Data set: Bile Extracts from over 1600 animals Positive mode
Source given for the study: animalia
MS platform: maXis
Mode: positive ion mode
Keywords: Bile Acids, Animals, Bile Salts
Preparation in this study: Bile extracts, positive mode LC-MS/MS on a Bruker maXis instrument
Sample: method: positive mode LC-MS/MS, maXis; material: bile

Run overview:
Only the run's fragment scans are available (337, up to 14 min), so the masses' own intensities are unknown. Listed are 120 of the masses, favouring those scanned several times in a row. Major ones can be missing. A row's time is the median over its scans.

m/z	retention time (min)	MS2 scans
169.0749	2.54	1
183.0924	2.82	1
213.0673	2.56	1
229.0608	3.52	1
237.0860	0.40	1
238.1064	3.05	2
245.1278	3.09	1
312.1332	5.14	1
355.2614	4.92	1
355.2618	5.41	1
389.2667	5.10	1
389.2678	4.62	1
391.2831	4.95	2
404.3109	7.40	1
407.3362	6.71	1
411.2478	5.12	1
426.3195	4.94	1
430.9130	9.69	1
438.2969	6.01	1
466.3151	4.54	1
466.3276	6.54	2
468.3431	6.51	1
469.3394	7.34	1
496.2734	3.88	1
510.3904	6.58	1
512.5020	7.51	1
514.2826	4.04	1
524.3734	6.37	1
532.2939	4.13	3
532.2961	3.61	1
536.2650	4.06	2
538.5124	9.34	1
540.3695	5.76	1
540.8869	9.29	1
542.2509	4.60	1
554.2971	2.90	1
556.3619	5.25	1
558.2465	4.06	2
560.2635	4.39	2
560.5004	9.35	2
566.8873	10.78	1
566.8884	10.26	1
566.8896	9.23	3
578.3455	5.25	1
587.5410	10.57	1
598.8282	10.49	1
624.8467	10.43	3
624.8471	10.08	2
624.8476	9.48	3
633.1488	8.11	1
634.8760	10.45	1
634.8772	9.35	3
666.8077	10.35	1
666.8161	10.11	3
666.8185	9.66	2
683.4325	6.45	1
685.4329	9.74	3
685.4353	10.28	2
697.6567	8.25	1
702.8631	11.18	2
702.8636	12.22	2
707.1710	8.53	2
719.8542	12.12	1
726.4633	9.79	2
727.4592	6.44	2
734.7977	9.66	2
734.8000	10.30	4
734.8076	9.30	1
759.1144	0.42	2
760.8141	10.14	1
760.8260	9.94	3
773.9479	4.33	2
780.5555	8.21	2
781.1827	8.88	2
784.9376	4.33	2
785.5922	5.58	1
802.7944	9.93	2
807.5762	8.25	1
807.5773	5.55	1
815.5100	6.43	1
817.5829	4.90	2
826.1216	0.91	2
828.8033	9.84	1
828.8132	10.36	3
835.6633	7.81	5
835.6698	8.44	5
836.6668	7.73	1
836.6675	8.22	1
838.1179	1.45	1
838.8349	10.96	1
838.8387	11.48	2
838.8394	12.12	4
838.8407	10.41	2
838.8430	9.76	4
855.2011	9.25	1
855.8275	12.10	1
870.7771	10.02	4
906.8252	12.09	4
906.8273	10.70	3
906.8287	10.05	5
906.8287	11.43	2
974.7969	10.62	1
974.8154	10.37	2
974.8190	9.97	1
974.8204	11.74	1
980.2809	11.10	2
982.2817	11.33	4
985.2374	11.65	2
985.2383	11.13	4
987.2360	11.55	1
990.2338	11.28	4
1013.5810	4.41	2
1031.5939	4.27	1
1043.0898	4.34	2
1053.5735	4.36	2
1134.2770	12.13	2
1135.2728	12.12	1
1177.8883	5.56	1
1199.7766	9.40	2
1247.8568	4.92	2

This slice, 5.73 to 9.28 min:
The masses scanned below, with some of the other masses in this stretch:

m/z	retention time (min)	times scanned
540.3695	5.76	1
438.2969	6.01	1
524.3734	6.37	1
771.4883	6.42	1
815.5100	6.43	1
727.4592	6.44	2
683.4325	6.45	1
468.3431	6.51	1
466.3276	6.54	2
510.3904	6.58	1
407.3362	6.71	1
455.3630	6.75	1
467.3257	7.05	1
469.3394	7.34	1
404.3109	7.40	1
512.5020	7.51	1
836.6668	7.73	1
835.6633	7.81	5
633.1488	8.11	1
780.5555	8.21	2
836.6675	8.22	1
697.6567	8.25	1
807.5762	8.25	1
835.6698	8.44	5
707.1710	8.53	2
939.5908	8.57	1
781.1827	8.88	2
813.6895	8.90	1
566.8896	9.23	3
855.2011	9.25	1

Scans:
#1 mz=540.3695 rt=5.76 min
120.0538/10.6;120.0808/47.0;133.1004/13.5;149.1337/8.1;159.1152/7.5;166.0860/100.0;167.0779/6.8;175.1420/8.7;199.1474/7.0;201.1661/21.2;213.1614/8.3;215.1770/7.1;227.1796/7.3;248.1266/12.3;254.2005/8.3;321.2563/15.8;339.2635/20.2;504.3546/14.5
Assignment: Tentative: Phenylalanine conjugated chenodeoxycholic acid (C33H49NO5, [M+H]+), CC(CCC(=O)NC(Cc1ccccc1)C(=O)O)C1CCC2C3C(O)CC4CC(O)CCC4(C)C3CCC12C, or a close isomer.
Fragment ions: 321.2563 C24H33+; 248.1266 C14H18NO3+; 227.1796 C17H23+; 215.1770 C16H23+; 213.1614 C16H21+; 199.1474 C15H19+; 166.0860 C9H12NO2+; 159.1152 C12H15+; 149.1337 C11H17+; 133.1004 C10H13+; 120.0808 C8H10N+

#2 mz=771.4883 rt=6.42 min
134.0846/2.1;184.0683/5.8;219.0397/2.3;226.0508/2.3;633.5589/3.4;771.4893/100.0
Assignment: Tentatively the lipid PS 34:5 (C40H68NO10P, [M+NH4]+).
Fragment ions: 771.4893 precursor; 226.0508 C13H8NO3+

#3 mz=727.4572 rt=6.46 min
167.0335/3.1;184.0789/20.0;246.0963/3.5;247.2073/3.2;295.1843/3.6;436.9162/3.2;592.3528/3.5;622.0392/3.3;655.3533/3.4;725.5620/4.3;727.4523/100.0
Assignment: Ion formula C37H68NaO12+; adduct and structure open. This ion alone may not settle the call.

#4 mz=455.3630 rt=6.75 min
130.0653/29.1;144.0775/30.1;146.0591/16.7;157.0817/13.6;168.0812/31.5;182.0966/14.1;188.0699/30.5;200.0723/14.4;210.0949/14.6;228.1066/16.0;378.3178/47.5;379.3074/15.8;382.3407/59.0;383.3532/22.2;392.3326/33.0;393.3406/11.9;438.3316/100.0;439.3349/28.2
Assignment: C29H47N2O2+; most likely C29H46N2O2 as [M+H]+. No structure assigned.
Chance of each structure for C29H46N2O2 [M+H]+: CCCCCCCCCCCCCCCCCC1NC(C(=O)O)Cc2c1[nH]c1ccccc21 (in silico): 0.20; something else: 0.80
Fragment ions: 438.3316 C29H44NO2+; 392.3326 C28H42N+; 379.3074 C26H39N2+; 378.3178 C27H40N+; 200.0723 C12H10NO2+; 188.0699 C11H10NO2+; 182.0966 C13H12N+; 168.0812 C12H10N+; 146.0591 C9H8NO+; 130.0653 C9H8N+

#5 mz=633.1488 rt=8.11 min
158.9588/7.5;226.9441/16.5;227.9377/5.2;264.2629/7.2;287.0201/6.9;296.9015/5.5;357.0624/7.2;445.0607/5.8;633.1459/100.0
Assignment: Likely siloxane background ion. A better scan would help confirm this.

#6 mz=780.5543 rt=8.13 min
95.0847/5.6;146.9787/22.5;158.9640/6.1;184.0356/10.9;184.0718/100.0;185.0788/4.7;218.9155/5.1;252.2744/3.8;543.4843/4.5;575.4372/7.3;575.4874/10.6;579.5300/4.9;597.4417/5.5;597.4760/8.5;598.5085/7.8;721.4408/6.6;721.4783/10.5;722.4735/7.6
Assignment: [M+H]+ of PC 36:5, C44H78NO8P.
Fragment ions: 722.4735 C40H69NO8P+; 721.4783 C41H70O8P+; 185.0788 C9H13O4+; 184.0718 C5H15NO4P+; 184.0356 C4H11NO5P+; 95.0847 C7H11+

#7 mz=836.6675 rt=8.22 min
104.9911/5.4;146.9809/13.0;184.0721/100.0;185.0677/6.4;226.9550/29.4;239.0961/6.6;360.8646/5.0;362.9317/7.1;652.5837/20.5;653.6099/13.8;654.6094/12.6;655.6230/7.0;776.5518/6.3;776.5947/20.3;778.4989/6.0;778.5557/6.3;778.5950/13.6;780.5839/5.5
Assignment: Tentatively the lipid SM 44:5;O2 (C49H91N2O6P, [M+H]+). The selected precursor is its M+1 isotope peak.

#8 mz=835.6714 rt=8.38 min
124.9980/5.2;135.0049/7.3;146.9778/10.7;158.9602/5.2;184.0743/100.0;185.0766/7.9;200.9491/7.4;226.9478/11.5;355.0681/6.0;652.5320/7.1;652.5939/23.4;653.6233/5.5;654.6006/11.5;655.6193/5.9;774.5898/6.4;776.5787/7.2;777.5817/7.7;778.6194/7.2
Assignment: Tentatively the lipid SM 44:5;O2 (C49H91N2O6P, [M+H]+).
Fragment ions: 777.5817 C45H82N2O6P+; 158.9602 C3N2O4P+

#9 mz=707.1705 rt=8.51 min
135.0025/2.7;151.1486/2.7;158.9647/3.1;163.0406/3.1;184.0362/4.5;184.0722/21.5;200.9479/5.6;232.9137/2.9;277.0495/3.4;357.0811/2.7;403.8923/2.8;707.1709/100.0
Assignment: Likely siloxane background ion. A better scan would help confirm this.

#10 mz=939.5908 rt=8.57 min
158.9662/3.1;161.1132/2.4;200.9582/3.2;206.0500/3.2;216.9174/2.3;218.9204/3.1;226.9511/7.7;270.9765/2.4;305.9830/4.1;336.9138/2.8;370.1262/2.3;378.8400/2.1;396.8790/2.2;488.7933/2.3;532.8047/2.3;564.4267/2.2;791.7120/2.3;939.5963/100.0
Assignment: Best ion formula, uncertain: C51H88O13P+. A better scan would help confirm this.

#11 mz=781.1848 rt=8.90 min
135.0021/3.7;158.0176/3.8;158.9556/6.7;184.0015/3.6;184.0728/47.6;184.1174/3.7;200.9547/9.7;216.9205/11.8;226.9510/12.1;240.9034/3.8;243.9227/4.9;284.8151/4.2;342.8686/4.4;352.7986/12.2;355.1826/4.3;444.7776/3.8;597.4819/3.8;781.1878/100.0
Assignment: Likely siloxane background ion. A better scan would help confirm this.

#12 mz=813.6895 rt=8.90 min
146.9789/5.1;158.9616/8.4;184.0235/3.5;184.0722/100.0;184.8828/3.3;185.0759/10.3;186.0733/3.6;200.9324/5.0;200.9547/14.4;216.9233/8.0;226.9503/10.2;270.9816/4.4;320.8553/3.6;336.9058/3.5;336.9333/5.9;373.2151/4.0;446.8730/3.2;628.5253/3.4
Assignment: Probably SM 42:2;O2, C47H93N2O6P, as [M+H]+.
Fragment ions: 184.0722 C5H15NO4P+

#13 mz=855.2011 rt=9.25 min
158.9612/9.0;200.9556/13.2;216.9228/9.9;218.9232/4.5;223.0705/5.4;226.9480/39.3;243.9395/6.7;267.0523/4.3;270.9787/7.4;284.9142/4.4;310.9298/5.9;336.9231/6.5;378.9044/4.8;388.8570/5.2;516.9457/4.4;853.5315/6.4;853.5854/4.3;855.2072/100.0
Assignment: Best ion formula, uncertain: C42H40NaO18+. A better scan would help confirm this.

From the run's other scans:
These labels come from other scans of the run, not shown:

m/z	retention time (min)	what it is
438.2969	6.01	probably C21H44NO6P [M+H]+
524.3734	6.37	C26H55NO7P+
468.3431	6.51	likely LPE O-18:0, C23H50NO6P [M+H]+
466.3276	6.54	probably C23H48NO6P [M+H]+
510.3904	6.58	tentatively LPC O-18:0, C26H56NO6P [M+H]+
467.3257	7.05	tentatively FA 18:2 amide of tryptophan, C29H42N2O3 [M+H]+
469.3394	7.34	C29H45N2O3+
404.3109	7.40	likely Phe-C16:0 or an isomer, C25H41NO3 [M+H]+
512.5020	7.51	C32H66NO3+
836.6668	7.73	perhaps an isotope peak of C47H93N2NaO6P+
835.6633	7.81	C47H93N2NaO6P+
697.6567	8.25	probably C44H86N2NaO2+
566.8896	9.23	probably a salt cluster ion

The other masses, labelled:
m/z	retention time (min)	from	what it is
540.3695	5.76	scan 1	tentatively Phenylalanine conjugated chenodeoxycholic acid or an isomer, C33H49NO5 [M+H]+
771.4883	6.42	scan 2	tentatively PS 34:5, C40H68NO10P [M+NH4]+
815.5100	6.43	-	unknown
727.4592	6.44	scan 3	probably C37H68NaO12+
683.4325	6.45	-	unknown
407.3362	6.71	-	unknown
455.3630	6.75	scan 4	probably C29H46N2O2 [M+H]+
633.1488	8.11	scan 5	probably a siloxane background ion
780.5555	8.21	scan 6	PC 36:5, C44H78NO8P [M+H]+
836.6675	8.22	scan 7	perhaps an isotope peak of C49H92N2O6P+
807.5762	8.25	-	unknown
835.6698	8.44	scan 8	tentatively SM 44:5;O2, C49H91N2O6P [M+H]+
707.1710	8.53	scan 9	probably a siloxane background ion
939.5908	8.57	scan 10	tentatively C51H88O13P+
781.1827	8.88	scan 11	probably a siloxane background ion
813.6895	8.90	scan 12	likely SM 42:2;O2, C47H93N2O6P [M+H]+
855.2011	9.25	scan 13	tentatively C42H40NaO18+